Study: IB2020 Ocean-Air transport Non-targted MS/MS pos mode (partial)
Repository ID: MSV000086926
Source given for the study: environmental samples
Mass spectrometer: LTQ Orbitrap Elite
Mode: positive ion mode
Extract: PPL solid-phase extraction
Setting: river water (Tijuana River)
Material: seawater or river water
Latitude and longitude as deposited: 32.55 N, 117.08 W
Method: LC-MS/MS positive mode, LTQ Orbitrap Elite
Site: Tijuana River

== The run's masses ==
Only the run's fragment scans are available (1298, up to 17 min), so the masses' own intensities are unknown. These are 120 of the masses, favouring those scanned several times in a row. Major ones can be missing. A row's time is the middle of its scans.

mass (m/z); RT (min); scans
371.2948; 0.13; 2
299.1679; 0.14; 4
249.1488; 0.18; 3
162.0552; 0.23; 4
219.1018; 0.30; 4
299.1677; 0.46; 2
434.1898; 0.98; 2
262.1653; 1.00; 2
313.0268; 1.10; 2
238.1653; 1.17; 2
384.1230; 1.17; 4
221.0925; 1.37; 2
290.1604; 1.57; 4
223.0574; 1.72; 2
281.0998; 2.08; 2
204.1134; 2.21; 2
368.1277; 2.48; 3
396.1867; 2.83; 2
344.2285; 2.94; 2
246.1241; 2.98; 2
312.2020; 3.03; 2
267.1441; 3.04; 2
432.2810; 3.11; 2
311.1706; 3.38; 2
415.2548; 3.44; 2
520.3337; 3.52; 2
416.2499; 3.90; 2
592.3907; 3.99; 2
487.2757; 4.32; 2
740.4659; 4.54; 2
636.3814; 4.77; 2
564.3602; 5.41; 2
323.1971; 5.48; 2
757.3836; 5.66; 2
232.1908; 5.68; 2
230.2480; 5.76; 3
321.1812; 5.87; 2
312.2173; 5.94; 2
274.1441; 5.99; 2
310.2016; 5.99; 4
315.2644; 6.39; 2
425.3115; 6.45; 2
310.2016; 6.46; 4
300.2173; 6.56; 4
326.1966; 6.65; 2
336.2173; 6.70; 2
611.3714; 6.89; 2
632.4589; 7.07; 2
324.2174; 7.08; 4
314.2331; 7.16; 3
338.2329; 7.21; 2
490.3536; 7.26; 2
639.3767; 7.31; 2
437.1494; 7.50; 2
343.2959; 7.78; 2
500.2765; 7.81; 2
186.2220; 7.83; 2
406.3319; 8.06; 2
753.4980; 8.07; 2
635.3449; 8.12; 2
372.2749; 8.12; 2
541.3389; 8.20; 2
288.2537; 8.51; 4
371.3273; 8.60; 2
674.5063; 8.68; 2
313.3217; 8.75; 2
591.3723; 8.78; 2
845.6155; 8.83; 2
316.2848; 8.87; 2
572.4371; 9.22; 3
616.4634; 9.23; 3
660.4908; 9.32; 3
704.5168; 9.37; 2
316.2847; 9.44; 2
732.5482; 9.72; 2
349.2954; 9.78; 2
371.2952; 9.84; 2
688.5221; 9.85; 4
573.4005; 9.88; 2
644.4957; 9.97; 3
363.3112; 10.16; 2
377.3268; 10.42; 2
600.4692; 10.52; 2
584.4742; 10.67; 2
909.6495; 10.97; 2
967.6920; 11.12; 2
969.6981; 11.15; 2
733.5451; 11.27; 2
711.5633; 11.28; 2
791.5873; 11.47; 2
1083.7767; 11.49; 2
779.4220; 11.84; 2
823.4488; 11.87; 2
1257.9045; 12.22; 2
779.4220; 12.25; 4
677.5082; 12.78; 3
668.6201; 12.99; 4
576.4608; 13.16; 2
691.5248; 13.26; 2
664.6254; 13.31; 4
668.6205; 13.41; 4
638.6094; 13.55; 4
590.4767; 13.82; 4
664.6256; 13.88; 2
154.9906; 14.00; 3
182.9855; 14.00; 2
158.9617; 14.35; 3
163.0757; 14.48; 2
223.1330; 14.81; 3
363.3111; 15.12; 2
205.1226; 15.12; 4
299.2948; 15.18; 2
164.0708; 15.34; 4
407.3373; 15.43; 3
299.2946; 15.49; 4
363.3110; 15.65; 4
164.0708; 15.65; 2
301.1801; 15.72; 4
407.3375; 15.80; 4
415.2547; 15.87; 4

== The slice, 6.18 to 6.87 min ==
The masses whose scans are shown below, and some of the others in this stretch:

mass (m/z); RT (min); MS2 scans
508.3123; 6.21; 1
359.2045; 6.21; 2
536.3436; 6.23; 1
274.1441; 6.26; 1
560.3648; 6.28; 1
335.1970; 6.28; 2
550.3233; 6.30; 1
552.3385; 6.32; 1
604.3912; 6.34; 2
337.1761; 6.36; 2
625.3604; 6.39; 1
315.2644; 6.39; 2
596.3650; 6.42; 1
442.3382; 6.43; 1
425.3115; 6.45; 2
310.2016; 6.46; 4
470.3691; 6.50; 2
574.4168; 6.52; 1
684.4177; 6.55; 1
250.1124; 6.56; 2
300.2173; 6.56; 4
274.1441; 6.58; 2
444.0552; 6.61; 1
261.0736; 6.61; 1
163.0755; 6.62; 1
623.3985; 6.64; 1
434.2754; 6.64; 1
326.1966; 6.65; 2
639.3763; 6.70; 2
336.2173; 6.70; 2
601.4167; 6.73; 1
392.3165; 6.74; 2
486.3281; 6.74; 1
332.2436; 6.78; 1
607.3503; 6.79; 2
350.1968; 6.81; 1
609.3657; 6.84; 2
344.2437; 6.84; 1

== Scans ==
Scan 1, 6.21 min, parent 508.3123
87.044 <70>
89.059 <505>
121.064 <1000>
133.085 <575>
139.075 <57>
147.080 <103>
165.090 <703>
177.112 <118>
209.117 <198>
[M+NH4]+ of C24H42O10, probably OCCOCCOCCOCCOCCOCCOCCOCCOCCOc1ccccc1. Likely class: Phenol ethers.
Structure candidates for C24H42O10 [M+NH4]+, most likely first: OCCOCCOCCOCCOCCOCCOCCOCCOCCOc1ccccc1: 76% | other: 24%
Fragment ions: 87.044 C4H7O2+ | 89.059 C4H9O2+ from *CCOCCO | 121.064 C8H9O+ from *CCOc1ccccc1 | 133.085 C6H13O3+ from *CCOCCOCCO | 139.075 C8H11O2+ from *OCCOc1ccccc1 | 147.080 C10H11O+ | 165.090 C10H13O2+ from *CCOCCOc1ccccc1 | 177.112 C8H17O4+ from *CCOCCOCCOCCO | 209.117 C12H17O3+ from *CCOCCOCCOc1ccccc1

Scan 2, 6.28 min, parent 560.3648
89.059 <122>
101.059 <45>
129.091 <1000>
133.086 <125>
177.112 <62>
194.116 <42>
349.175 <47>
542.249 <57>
Ion formula probably C25H54NO12+. This spectrum alone may not be enough to confirm it.
Fragment ions: 89.059 C4H9O2+ | 101.059 C5H9O2+ | 129.091 C7H13O2+ | 133.086 C6H13O3+ | 177.112 C8H17O4+ | 194.116 C11H16NO2+

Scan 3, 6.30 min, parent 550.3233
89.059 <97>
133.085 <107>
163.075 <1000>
Ion C26H48NO11+, likely [M+NH4]+ of C26H44O11; structure open. Likely class: Benzene and substituted derivatives.
Structure candidates for C26H44O11 [M+NH4]+, most likely first: O=C(Cc1ccccc1)OCCOCCOCCOCCOCCOCCOCCOCCOCCO (in silico): 21% | other: 79%
Fragment ions: 89.059 C4H9O2+ | 133.085 C6H13O3+ | 163.075 C10H11O2+

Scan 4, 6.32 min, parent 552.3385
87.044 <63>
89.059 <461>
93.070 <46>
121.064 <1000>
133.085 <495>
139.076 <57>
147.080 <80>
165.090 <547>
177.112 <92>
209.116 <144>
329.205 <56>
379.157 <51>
[M+NH4]+ of C26H46O11, probably OCCOCCOCCOCCOCCOCCOCCOCCOCCOCCOc1ccccc1. Likely class: Phenol ethers.
Structure candidates for C26H46O11 [M+NH4]+, most likely first: OCCOCCOCCOCCOCCOCCOCCOCCOCCOCCOc1ccccc1: 73% | other: 27%
Fragment ions: 87.044 C4H7O2+ | 89.059 C4H9O2+ from *CCOCCO | 93.070 C7H9+ | 121.064 C8H9O+ from *CCOc1ccccc1 | 133.085 C6H13O3+ from *CCOCCOCCO | 139.076 C8H11O2+ from *OCCOc1ccccc1 | 147.080 C10H11O+ | 165.090 C10H13O2+ from *CCOCCOc1ccccc1 | 177.112 C8H17O4+ from *CCOCCOCCOCCO | 209.116 C12H17O3+ from *CCOCCOCCOc1ccccc1 | 379.157 C16H27O10+

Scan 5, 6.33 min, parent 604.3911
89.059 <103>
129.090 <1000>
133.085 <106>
Ion C27H58NO13+, likely [M+NH4]+ of C27H54O13; structure open.
Structure candidates for C27H54O13 [M+NH4]+, most likely first: CCC(C)C(=O)OCCOCCOCCOCCOCCOCCOCCOCCOCCOCCOCCO: 23% | CC(C)CC(=O)OCCOCCOCCOCCOCCOCCOCCOCCOCCOCCOCCO (in silico): 6% | CCCCC(=O)OCCOCCOCCOCCOCCOCCOCCOCCOCCOCCOCCO (in silico): 5% | other: 66%
Fragment ions: 89.059 C4H9O2+ | 129.090 C7H13O2+ | 133.085 C6H13O3+

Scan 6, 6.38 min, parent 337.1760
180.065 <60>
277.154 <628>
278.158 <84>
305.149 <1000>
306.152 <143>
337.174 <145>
Ion formula probably C17H25N2O5+.
Fragment ions: 180.065 C9H10NO3+ | 277.154 C15H21N2O3+ | 305.149 C16H21N2O4+ | 337.174 C17H25N2O5+ (precursor)

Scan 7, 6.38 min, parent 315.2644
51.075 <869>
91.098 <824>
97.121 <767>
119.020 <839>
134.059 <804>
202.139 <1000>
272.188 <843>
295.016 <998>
Ion formula probably C17H35N2O3+. A better scan would help confirm this.

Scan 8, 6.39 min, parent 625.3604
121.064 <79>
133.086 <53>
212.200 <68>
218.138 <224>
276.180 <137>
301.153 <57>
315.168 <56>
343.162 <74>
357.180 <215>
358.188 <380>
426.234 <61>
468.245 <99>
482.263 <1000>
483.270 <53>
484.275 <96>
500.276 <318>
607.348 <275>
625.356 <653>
Ion C34H49N4O7+, likely [M+H]+ of C34H48N4O7; structure open.
Fragment ions: 121.064 C8H9O+ | 212.200 C13H26NO+ | 218.138 C10H20NO4+ | 276.180 C13H26NO5+ | 301.153 C17H21N2O3+ | 357.180 C20H25N2O4+ | 358.188 C20H26N2O4+• | 482.263 C27H36N3O5+ | 500.276 C32H38NO4+ | 607.348 C34H47N4O6+ | 625.356 C34H49N4O7+ (precursor)

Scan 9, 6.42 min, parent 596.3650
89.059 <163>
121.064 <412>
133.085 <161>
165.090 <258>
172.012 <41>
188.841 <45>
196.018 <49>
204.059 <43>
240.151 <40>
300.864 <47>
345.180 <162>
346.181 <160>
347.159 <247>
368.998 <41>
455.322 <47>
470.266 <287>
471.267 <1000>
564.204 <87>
Ion formula probably C28H54NO12+.
Structure candidates for C28H50O12 [M+NH4]+, most likely first: OCCOCCOCCOCCOCCOCCOCCOCCOCCOCCOCCOc1ccccc1: 16% | other: 84%
Fragment ions: 89.059 C4H9O2+ | 121.064 C8H9O+ | 133.085 C6H13O3+ | 165.090 C10H13O2+

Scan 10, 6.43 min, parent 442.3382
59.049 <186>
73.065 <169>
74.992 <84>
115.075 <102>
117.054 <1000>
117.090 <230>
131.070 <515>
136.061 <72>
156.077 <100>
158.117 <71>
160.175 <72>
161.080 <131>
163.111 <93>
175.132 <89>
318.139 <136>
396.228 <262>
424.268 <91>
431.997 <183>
Tentatively PPG (7), CC(O)COC(C)COC(C)COC(C)COC(C)COC(C)COC(C)CO (C21H44O8, [M+NH4]+).
Structure candidates for C21H44O8 [M+NH4]+, most likely first: PPG (7), CC(O)COC(C)COC(C)COC(C)COC(C)COC(C)COC(C)CO: 62% | other: 38%
Fragment ions: 59.049 C3H7O+ | 73.065 C4H9O+ | 115.075 C6H11O2+ | 117.054 C5H9O3+ | 117.090 C6H13O2+ | 131.070 C6H11O3+ | 158.117 C8H16NO2+ | 161.080 C7H13O4+ | 163.111 C11H15O+ | 175.132 C9H19O3+

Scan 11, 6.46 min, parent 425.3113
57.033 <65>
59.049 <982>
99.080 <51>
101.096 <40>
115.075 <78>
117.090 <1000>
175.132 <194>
Comes out with scan 10, and the two masses fit one molecule, C21H44O8, as [M+NH4]+ there and [M+H]+ here. PPG (7), C21H44O8, [M+H]+, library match (level 2). SMILES CC(O)COC(C)COC(C)COC(C)COC(C)COC(C)COC(C)CO. Belongs to Organic oxygen compounds / Organooxygen compounds.
Fragment ions: 57.033 C3H5O+ | 59.049 C3H7O+ | 99.080 C6H11O+ | 115.075 C6H11O2+ | 117.090 C6H13O2+ | 175.132 C9H19O3+

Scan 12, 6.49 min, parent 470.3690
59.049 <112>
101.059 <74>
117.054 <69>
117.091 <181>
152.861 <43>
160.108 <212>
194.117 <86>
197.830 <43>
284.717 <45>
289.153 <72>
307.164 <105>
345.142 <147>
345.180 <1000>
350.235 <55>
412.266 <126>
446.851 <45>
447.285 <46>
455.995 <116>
Composition C23H52NO8+; not identified further. A better scan would help confirm this.

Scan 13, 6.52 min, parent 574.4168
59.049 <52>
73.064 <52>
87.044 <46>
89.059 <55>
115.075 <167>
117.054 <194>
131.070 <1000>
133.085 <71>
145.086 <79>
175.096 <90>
Ion C27H60NO11+, likely [M+NH4]+ of C27H56O11; structure open. Likely class: Organooxygen compounds.
Structure candidates for C27H56O11 [M+NH4]+, most likely first: CCCCCCCOCCOCCOCCOCCOCCOCCOCCOCCOCCOCCO: 18% | CCCCCCOCCOCCOCCOCCOCCOCCOCCOCCOCCOCCOC: 4% | other: 78%
Fragment ions: 59.049 C3H7O+ | 73.064 C4H9O+ | 87.044 C4H7O2+ | 89.059 C4H9O2+ | 115.075 C6H11O2+ | 117.054 C5H9O3+ | 131.070 C6H11O3+ | 133.085 C6H13O3+ | 145.086 C7H13O3+ | 175.096 C8H15O4+

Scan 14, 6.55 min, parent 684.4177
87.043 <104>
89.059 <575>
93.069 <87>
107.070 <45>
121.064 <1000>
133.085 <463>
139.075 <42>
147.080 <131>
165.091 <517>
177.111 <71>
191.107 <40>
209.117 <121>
Tentatively OCCOCCOCCOCCOCCOCCOCCOCCOCCOCCOCCOCCOCCOc1ccccc1 (C32H58O14, [M+NH4]+).
Structure candidates for C32H58O14 [M+NH4]+, most likely first: OCCOCCOCCOCCOCCOCCOCCOCCOCCOCCOCCOCCOCCOc1ccccc1: 59% | other: 41%
Fragment ions: 87.043 C4H7O2+ | 89.059 C4H9O2+ | 93.069 C7H9+ | 107.070 C4H11O3+ | 121.064 C8H9O+ | 133.085 C6H13O3+ | 139.075 C8H11O2+ | 147.080 C10H11O+ | 165.091 C10H13O2+ | 177.111 C8H17O4+ | 191.107 C12H15O2+ | 209.117 C12H17O3+

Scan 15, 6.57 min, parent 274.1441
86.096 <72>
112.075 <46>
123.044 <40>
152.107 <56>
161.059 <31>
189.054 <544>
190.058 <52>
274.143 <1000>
Tentatively O=C(C=CC=Cc1ccc(O)c(O)c1)N1CCCCC1 (C16H19NO3, [M+H]+). Likely class: Piperidines.
Structure candidates for C16H19NO3 [M+H]+, most likely first: O=C(C=CC=Cc1ccc(O)c(O)c1)N1CCCCC1: 66% | other: 34%
Fragment ions: 86.096 C5H12N+ | 112.075 C6H10NO+ | 123.044 C7H7O2+ | 152.107 C9H14NO+ | 161.059 C10H9O2+ | 189.054 C11H9O3+ | 274.143 C16H20NO3+ (precursor)

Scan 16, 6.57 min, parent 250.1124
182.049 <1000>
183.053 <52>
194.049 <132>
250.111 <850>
Tentatively N-(3-methylbut-2-enyl)-2-methylsulfanyl-7H-purin-6-amine, CSc1nc(NCC=C(C)C)c2[nH]cnc2n1 (C11H15N5S, [M+H]+).
Structure candidates for C11H15N5S [M+H]+, most likely first: N-(3-methylbut-2-enyl)-2-methylsulfanyl-7H-purin-6-amine, CSc1nc(NCC=C(C)C)c2[nH]cnc2n1: 62% | other: 38%
Fragment ions: 182.049 C6H8N5S+ | 194.049 C7H8N5S+ | 250.111 C11H16N5S+ (precursor)

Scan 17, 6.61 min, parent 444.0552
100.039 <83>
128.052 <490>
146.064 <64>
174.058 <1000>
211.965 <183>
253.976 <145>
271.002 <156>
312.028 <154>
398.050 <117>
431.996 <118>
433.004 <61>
[M+H]+ of C18H19Cl2N3O4S, probably Cc1onc(-c2c(Cl)cccc2Cl)c1C(=O)NCC1NC(C(=O)O)C(C)(C)S1. Likely class: Carboxylic acids and derivatives.
Structure candidates for C18H19Cl2N3O4S [M+H]+, most likely first: Cc1onc(-c2c(Cl)cccc2Cl)c1C(=O)NCC1NC(C(=O)O)C(C)(C)S1: 73% | other: 27%
Fragment ions: 100.039 C4H6NO2+ | 128.052 C6H10NS+ | 174.058 C7H12NO2S+ from *CC1NC(C(=O)O)C(C)(C)S1 | 211.965 C9H4Cl2NO+ | 271.002 C11H9Cl2N2O2+ from *NC(=O)c1c(-c2c(Cl)cccc2Cl)noc1C

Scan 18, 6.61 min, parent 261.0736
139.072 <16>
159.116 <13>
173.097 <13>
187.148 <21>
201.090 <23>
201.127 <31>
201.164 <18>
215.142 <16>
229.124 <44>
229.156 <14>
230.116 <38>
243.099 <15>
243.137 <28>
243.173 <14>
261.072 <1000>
Ion formula probably C12H14NaO5+. May be an in-source fragment.

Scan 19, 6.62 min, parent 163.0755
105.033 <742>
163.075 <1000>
Ion C10H11O2+, likely [M+H]+ of C10H10O2; structure open.
Structure candidates for C10H10O2 [M+H]+, most likely first: Allyl benzoate, C=CCOC(=O)c1ccccc1: 34% | 1-hexa-1,3,5-triynoxybutan-2-ol, C#CC#CC#COCC(O)CC: 15% | Benzoylacetone, CC(=O)CC(=O)c1ccccc1: 15% | other: 36%
Fragment ions: 105.033 C7H5O+ | 163.075 C10H11O2+ (precursor)

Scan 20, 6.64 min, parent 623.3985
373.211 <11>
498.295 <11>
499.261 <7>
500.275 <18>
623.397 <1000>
Composition C29H60NaO12+; not identified further. Another ion of the same compound would help confirm this.

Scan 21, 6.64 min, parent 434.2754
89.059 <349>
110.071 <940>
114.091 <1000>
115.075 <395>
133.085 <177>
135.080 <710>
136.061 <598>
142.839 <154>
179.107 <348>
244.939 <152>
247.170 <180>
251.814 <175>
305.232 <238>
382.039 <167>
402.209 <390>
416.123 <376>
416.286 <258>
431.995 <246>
Ion formula probably C21H40NO8+.

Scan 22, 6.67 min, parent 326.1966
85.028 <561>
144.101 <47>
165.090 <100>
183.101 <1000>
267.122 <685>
Lipid: CAR 10:3;O (C17H27NO5, [M+H]+).
Fragment ions: 85.028 C4H5O2+ | 144.101 C7H14NO2+ | 165.090 C10H13O2+ | 183.101 C10H15O3+ | 267.122 C14H19O5+

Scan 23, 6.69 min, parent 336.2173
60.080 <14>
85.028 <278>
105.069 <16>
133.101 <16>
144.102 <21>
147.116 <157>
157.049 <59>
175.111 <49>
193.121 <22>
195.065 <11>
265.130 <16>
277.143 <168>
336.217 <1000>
Composition C19H30NO4+; not identified further. Likely class: Fatty Acyls.
Fragment ions: 60.080 C3H10N+ | 85.028 C4H5O2+ | 105.069 C8H9+ | 133.101 C10H13+ | 144.102 C7H14NO2+ | 147.116 C11H15+ | 157.049 C7H9O4+ | 175.111 C12H15O+ | 193.121 C12H17O2+ | 195.065 C10H11O4+ | 277.143 C16H21O4+ | 336.217 C19H30NO4+ (precursor)

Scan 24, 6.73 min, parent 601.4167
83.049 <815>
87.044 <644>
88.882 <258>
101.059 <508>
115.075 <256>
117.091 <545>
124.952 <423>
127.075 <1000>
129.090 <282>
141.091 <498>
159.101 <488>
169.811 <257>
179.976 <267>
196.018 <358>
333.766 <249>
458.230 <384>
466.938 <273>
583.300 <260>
Ion C29H61O12+, likely [M+H]+ of C29H60O12; structure open. A better scan would help confirm this.
Fragment ions: 83.049 C5H7O+ | 87.044 C4H7O2+ | 101.059 C5H9O2+ | 115.075 C6H11O2+ | 117.091 C6H13O2+ | 127.075 C7H11O2+ | 129.090 C7H13O2+ | 141.091 C8H13O2+ | 159.101 C8H15O3+

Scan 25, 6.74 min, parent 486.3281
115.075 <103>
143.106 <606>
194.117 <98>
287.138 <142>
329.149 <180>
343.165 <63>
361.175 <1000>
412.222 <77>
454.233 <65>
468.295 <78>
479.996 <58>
Composition C22H48NO10+; not identified further. A better scan would help confirm this.

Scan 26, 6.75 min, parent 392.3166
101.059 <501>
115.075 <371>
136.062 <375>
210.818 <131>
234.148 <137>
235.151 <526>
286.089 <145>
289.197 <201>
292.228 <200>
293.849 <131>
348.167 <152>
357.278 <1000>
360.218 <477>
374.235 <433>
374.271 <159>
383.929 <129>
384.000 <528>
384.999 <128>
Ion formula probably C24H42NO3+.

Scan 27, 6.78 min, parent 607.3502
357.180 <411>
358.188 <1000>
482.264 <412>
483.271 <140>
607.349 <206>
Ion formula probably C34H47N4O6+.
Structure candidates for C34H46N4O6 [M+H]+, most likely first: CCC1=C(C)C(Cc2[nH]c(C=C3N=C(CC4NC(=O)C(C)C4CC)C(C)=C3CCC(=O)O)c(CCC(=O)OC)c2C)NC1=O (in silico): 14% | CCC1=C(C)C(Cc2[nH]c(C=C3N=C(CC4NC(=O)C(C)C4CC)C(C)=C3CCC(=O)OC)c(CCC(=O)O)c2C)NC1=O (in silico): 3% | other: 83%
Fragment ions: 357.180 C20H25N2O4+ | 358.188 C20H26N2O4+• | 482.264 C27H36N3O5+ | 607.349 C34H47N4O6+ (precursor)

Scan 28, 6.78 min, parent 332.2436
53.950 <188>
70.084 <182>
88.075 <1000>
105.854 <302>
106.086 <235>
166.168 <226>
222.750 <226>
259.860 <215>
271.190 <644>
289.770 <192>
Ion formula probably C17H34NO5+.
Fragment ions: 88.075 C4H10NO+ | 106.086 C4H12NO2+ | 271.190 C15H27O4+

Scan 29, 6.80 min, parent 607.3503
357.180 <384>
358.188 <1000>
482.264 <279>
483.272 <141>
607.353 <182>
Ion formula probably C34H47N4O6+.
Structure candidates for C34H46N4O6 [M+H]+, most likely first: CCC1=C(C)C(Cc2[nH]c(C=C3N=C(CC4NC(=O)C(C)C4CC)C(C)=C3CCC(=O)O)c(CCC(=O)OC)c2C)NC1=O (in silico): 14% | CCC1=C(C)C(Cc2[nH]c(C=C3N=C(CC4NC(=O)C(C)C4CC)C(C)=C3CCC(=O)OC)c(CCC(=O)O)c2C)NC1=O (in silico): 3% | other: 83%
Fragment ions: 357.180 C20H25N2O4+ | 358.188 C20H26N2O4+• | 482.264 C27H36N3O5+ | 483.272 C29H39O6+ | 607.353 C34H47N4O6+ (precursor)

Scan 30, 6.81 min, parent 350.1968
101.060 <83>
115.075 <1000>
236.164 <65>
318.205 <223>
Ion formula probably C19H28NO5+.
Fragment ions: 101.060 C5H9O2+ | 115.075 C6H11O2+ | 236.164 C14H22NO2+

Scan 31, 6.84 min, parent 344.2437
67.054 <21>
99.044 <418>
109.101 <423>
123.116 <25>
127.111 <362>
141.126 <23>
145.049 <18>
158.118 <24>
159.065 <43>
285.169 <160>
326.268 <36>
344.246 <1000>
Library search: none. Formula candidates: C18H34NO5+, score 0.79. If C18H34NO5+: assigned ions: 285.169 C15H25O5+, 159.065 C7H11O4+, 158.118 C8H16NO2+, 145.049 C6H9O4+, 141.126 C9H17O+, 127.111 C8H15O+, 123.116 C9H15+, 109.101 C8H13+, 99.044 C5H7O2+, 67.054 C5H7+. Mass differences fit C3H9N to 285.169.

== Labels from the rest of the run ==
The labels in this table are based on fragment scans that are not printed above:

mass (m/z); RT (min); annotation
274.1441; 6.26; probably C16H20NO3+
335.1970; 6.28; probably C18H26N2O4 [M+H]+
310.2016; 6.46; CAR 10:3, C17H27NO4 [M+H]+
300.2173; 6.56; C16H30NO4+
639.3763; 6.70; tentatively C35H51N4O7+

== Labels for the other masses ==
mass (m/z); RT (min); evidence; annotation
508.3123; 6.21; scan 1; likely OCCOCCOCCOCCOCCOCCOCCOCCOCCOc1ccccc1, C24H42O10 [M+NH4]+, usually a lab contaminant
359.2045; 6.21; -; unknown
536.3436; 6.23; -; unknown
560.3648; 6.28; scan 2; tentatively C25H54NO12+
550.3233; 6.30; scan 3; probably C26H44O11 [M+NH4]+
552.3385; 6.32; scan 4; likely OCCOCCOCCOCCOCCOCCOCCOCCOCCOCCOc1ccccc1, C26H46O11 [M+NH4]+, usually a lab contaminant
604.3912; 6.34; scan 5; probably C27H54O13 [M+NH4]+
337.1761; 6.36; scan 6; tentatively C17H25N2O5+
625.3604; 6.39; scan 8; probably C34H48N4O7 [M+H]+
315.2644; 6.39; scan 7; tentatively C17H35N2O3+
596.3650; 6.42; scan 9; tentatively C28H54NO12+, in a PEG-type series, so probably a contaminant
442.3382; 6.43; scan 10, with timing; probably [M+NH4]+ of the molecule that gives 425.3115 (putatively PPG (7)), usually a lab contaminant
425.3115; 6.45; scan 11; putatively PPG (7), C21H44O8 [M+H]+, usually a lab contaminant
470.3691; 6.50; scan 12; probably C23H52NO8+
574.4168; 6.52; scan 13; probably C27H56O11 [M+NH4]+
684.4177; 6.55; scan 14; tentatively OCCOCCOCCOCCOCCOCCOCCOCCOCCOCCOCCOCCOCCOc1ccccc1, C32H58O14 [M+NH4]+, usually a lab contaminant
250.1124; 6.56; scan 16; tentatively N-(3-methylbut-2-enyl)-2-methylsulfanyl-7H-purin-6-amine, C11H15N5S [M+H]+
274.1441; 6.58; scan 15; tentatively O=C(C=CC=Cc1ccc(O)c(O)c1)N1CCCCC1, C16H19NO3 [M+H]+
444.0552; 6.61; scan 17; likely Cc1onc(-c2c(Cl)cccc2Cl)c1C(=O)NCC1NC(C(=O)O)C(C)(C)S1, C18H19Cl2N3O4S [M+H]+
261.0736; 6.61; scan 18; tentatively C12H14NaO5+
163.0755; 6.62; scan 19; probably C10H10O2 [M+H]+
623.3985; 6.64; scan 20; probably C29H60NaO12+
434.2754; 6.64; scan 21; tentatively C21H40NO8+
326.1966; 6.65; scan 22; CAR 10:3;O, C17H27NO5 [M+H]+
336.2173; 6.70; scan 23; C19H30NO4+
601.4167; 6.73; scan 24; probably C29H60O12 [M+H]+
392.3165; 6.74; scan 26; tentatively C24H42NO3+
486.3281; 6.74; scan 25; probably C22H48NO10+
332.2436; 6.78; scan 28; tentatively C17H34NO5+
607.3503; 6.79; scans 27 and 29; tentatively C34H47N4O6+
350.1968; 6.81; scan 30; tentatively C19H28NO5+
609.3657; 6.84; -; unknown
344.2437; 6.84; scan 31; unknown

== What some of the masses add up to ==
- At 6.45 min, 2 masses probably come from one molecule, putatively PPG (7) (C21H44O8), usually a lab contaminant: 425.3115 [M+H]+ and 442.3382 [M+NH4]+.